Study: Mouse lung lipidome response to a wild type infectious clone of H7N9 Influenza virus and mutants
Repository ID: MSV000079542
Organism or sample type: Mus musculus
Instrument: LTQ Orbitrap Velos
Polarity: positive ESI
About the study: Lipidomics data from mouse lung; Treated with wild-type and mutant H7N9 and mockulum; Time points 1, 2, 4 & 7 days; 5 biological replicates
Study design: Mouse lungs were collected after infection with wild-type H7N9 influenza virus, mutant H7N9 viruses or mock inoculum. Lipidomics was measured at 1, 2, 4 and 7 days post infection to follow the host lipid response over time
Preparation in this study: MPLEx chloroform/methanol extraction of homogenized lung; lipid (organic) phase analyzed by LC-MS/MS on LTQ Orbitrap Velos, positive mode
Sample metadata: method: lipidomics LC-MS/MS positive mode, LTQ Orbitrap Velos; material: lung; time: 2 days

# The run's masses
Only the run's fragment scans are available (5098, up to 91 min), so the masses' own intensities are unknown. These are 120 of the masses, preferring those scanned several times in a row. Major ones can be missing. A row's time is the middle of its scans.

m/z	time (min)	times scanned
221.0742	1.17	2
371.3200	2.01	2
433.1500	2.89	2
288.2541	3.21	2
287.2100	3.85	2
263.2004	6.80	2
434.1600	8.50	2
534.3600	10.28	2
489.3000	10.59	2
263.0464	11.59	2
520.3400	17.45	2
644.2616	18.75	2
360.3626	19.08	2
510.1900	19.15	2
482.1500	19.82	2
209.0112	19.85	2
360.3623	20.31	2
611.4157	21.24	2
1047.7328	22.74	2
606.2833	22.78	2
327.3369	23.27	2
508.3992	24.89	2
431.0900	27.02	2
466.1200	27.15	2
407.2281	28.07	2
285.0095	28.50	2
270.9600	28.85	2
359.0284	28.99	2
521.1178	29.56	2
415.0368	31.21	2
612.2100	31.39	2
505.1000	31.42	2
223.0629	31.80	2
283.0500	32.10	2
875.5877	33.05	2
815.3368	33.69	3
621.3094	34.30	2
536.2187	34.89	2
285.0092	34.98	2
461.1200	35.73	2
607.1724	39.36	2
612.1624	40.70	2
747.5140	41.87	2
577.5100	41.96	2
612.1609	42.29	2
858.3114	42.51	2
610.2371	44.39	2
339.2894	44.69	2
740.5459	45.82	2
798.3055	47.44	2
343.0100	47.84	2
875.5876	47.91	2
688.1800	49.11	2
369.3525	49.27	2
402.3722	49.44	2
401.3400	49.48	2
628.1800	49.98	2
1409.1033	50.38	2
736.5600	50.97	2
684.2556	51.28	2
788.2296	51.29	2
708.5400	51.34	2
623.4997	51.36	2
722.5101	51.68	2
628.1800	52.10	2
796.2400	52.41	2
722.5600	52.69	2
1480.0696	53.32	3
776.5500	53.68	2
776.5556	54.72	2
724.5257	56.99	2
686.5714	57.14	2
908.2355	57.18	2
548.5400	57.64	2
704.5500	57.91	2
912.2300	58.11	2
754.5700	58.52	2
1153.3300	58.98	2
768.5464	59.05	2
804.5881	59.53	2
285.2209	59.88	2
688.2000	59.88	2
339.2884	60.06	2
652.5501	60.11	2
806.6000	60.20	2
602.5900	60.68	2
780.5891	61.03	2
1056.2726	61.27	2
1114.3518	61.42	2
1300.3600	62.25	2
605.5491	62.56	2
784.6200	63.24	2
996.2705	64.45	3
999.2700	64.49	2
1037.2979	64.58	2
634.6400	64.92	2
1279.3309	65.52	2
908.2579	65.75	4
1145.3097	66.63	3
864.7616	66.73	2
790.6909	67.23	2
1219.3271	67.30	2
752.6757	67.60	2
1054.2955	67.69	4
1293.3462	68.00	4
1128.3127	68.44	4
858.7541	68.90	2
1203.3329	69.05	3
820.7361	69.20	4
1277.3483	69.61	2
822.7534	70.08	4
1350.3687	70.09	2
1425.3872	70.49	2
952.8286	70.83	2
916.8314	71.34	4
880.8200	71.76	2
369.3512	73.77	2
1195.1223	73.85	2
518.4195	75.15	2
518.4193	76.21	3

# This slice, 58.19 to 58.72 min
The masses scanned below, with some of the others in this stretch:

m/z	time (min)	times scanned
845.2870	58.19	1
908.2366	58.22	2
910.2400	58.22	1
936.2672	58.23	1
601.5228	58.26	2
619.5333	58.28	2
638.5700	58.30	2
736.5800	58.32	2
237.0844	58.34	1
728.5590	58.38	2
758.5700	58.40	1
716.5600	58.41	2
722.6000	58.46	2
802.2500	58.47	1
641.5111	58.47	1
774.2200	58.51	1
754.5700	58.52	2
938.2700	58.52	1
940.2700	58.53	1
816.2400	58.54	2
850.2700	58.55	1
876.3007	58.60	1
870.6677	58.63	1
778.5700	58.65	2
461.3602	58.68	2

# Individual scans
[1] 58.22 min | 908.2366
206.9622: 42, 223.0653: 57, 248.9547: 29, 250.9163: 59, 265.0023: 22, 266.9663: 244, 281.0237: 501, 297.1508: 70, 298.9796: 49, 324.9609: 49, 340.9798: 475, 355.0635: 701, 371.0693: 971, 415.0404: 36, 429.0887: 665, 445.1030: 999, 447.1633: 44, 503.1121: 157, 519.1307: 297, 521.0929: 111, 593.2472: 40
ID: Reads as siloxane background ion. This scan alone may not settle the call.

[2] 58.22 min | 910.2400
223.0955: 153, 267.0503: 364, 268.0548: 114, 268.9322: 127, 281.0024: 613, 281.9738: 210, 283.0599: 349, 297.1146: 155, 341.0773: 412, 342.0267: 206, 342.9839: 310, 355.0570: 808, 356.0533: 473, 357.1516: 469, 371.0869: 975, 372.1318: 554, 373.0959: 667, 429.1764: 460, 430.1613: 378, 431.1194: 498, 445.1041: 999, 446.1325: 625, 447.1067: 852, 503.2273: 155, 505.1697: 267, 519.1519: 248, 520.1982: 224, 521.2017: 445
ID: Reads as siloxane background ion. This scan alone may not settle the call.

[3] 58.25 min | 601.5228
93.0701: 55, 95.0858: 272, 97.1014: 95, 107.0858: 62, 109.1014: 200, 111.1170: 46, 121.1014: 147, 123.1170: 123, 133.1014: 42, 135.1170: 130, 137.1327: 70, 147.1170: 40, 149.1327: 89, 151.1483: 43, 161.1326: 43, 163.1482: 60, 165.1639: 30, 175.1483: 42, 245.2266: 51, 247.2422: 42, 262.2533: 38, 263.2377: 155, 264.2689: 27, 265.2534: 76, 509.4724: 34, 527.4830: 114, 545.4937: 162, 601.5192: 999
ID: Low-mass fragments fit 165.1639 C12H21+, 163.1482 C12H19+, 161.1326 C12H17+, 151.1483 C11H19+, 149.1327 C11H17+, 147.1170 C11H15+, 137.1327 C10H17+, 135.1170 C10H15+, 133.1014 C10H13+, 123.1170 C9H15+, 121.1014 C9H13+, 111.1170 C8H15+, 109.1014 C8H13+, 107.0858 C8H11+, 97.1014 C7H13+, 95.0858 C7H11+, 93.0701 C7H9+. Candidate ion formulas, none certain: C36H73O4S+, score 0.14.

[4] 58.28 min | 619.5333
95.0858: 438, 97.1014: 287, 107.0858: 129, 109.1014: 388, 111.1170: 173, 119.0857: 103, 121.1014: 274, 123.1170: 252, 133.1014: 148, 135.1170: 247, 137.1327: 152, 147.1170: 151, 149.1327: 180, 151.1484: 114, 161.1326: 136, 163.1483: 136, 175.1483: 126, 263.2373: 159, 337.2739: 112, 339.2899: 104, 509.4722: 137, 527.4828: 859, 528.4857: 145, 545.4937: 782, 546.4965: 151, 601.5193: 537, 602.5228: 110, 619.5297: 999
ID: C39H71O5+; most likely C39H70O5 as [M+H]+. No structure assigned.
Peak formulas, by exact mass:
- m/z 95.0858 C7H11+
- m/z 97.1014 C7H13+
- m/z 107.0858 C8H11+
- m/z 109.1014 C8H13+
- m/z 111.1170 C8H15+
- m/z 119.0857 C9H11+
- m/z 121.1014 C9H13+
- m/z 123.1170 C9H15+
- m/z 133.1014 C10H13+
- m/z 135.1170 C10H15+
- m/z 137.1327 C10H17+
- m/z 147.1170 C11H15+
- m/z 149.1327 C11H17+
- m/z 151.1484 C11H19+
- m/z 161.1326 C12H17+
- m/z 163.1483 C12H19+
- m/z 175.1483 C13H19+
- m/z 263.2373 C18H31O+
- m/z 337.2739 C21H37O3+
- m/z 339.2899 C21H39O3+
- m/z 509.4722 C36H61O+
- m/z 527.4828 C36H63O2+ (loss of C3H8O3)
- m/z 545.4937 C36H65O3+ (loss of C3H6O2)
- m/z 601.5193 C39H69O4+ (loss of H2O)
- m/z 619.5297 precursor

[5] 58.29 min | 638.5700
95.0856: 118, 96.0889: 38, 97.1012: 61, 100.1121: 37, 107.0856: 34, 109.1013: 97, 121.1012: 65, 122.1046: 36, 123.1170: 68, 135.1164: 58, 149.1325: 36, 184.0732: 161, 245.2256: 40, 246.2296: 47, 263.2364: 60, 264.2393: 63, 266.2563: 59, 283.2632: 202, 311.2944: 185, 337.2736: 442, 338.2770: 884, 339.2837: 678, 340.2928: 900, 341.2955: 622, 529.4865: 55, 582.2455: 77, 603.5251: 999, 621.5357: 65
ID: Composition C39H76NO5+; not identified further.

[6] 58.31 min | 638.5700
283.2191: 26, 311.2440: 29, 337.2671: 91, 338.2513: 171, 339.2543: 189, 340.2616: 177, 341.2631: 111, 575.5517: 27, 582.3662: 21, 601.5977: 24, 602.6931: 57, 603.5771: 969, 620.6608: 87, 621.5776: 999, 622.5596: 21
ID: Composition C39H76NO5+; not identified further. This scan alone may not settle the call. Much of the strong signal is not assigned to this ion.

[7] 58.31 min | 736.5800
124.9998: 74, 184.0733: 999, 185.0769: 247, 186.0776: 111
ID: A weak lead: PC O-32:0;O, C40H82NO8P, [M+H]+.
Peak formulas, by exact mass:
- m/z 124.9998 C2H6O4P+
- m/z 184.0733 C5H15NO4P+

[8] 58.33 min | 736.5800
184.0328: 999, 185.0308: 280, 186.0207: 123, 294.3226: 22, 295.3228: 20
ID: Tentative composition C40H83NO8P+. This scan alone may not settle the call.

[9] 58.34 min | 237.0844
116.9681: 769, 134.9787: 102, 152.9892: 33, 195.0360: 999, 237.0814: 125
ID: Reads as calcium adduct ion (CaC8H21O3S+).

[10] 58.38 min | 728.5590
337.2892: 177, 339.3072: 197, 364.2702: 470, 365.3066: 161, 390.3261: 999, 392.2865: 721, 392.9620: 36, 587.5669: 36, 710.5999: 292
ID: Tentative composition C41H79NO7P+.

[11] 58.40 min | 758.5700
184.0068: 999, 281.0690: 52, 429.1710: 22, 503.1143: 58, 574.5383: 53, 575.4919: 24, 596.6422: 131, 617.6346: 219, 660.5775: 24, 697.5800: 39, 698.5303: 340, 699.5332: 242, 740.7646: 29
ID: Tentative composition C42H81NO8P+. This scan alone may not settle the call.
Peak formulas, by exact mass:
- m/z 574.5383 C34H72NO5+
- m/z 699.5332 C40H76O7P+ (loss of C2H5NO)

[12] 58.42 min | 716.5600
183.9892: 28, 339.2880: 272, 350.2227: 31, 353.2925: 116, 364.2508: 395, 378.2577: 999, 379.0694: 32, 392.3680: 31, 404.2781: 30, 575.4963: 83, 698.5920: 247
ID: Tentative composition C40H79NO7P+.
Peak formulas, by exact mass:
- m/z 339.2880 C21H39O3+

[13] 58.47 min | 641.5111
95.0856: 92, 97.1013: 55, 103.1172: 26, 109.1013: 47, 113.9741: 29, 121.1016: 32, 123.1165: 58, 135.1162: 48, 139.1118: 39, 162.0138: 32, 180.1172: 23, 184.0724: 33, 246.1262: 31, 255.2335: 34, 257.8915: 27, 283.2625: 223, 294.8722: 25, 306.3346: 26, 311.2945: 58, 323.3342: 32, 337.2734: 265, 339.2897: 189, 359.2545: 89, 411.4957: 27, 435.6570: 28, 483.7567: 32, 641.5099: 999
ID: Tentative composition C39H70NaO5+.
Peak formulas, by exact mass:
- m/z 95.0856 C7H11+
- m/z 97.1013 C7H13+
- m/z 109.1013 C8H13+
- m/z 121.1016 C9H13+
- m/z 123.1165 C9H15+
- m/z 135.1162 C10H15+
- m/z 139.1118 C9H15O+
- m/z 246.1262 C15H18O3+•
- m/z 283.2625 C18H35O2+
- m/z 311.2945 C20H39O2+
- m/z 337.2734 C21H37O3+
- m/z 339.2897 C21H39O3+
- m/z 359.2545 C21H36NaO3+
- m/z 641.5099 precursor

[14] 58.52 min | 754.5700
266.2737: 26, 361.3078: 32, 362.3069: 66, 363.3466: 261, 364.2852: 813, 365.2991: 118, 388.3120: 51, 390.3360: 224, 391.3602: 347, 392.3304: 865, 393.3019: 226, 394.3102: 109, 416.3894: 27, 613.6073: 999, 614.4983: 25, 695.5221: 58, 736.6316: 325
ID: Tentative composition C43H81NO7P+. This scan alone may not settle the call.
Peak formulas, by exact mass:
- m/z 362.3069 C23H40NO2+
- m/z 364.2852 C22H38NO3+
- m/z 390.3360 C25H44NO2+
- m/z 393.3019 C24H41O4+

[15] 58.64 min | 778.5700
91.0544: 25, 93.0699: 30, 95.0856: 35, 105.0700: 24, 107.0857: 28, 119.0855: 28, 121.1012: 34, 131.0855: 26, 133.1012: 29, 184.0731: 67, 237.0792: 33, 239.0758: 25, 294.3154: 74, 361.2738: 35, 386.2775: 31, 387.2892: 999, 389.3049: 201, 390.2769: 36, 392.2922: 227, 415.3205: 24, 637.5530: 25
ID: Tentative composition C45H81NO7P+. This scan alone may not settle the call.
Peak formulas, by exact mass:
- m/z 184.0731 C5H15NO4P+
- m/z 294.3154 C20H40N+
- m/z 387.2892 C25H39O3+
- m/z 389.3049 C25H41O3+
- m/z 392.2922 C20H43NO4P+

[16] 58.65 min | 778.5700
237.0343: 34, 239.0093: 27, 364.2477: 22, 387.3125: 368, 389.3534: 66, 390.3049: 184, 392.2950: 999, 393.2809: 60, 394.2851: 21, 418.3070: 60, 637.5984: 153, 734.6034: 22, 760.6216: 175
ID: Tentative composition C45H81NO7P+.
Peak formulas, by exact mass:
- m/z 392.2950 C27H38NO+
- m/z 393.2809 C27H37O2+
- m/z 418.3070 C22H45NO4P+

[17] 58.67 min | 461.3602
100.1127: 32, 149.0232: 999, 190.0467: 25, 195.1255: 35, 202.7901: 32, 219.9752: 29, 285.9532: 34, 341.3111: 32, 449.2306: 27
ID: C29H49O4+; most likely C29H48O4 as [M+H]+. No structure assigned. Likely class: Benzene and substituted derivatives. This scan alone may not settle the call.
Structure candidates for C29H48O4 [M+H]+, most likely first:
- 1-O-decyl 2-O-undecyl benzene-1,2-dicarboxylate, CCCCCCCCCCCOC(=O)c1ccccc1C(=O)OCCCCCCCCCC: 13%
- 2-henicosoxycarbonylbenzoic acid, CCCCCCCCCCCCCCCCCCCCCOC(=O)c1ccccc1C(=O)O: 8%
- none of these: 79%
Peak formulas, by exact mass:
- m/z 149.0232 C8H5O3+

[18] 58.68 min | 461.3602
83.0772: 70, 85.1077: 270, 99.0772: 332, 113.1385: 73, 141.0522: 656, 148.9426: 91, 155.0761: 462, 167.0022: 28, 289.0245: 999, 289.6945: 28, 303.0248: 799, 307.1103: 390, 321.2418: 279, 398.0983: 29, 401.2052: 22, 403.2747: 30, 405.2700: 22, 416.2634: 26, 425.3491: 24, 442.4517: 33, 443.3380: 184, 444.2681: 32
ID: Tentative composition C29H49O4+. This scan alone may not settle the call. Much of the strong signal is not assigned to this ion.

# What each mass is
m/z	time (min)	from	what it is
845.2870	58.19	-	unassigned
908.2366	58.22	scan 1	probably a siloxane background ion
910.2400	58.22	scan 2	probably a siloxane background ion
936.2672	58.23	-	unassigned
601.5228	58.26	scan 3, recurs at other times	unassigned (perhaps background, or a peak's tail)
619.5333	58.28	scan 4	probably C39H70O5 [M+H]+
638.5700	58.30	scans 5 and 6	probably C39H76NO5+
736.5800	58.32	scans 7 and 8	tentatively PC O-32:0;O, C40H82NO8P [M+H]+
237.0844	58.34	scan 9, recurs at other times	probably a calcium adduct ion (perhaps background, or a peak's tail)
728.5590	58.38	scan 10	tentatively C41H79NO7P+
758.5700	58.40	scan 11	tentatively C42H81NO8P+
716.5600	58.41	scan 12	tentatively C40H79NO7P+
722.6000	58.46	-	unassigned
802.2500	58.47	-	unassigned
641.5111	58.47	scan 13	tentatively C39H70NaO5+
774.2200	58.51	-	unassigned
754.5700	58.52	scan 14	tentatively C43H81NO7P+
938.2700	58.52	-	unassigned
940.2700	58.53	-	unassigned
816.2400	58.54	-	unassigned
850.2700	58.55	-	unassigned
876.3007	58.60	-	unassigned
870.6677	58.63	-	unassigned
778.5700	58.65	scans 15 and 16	tentatively C45H81NO7P+
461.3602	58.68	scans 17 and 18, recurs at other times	probably C29H48O4 [M+H]+ (perhaps background, or a peak's tail)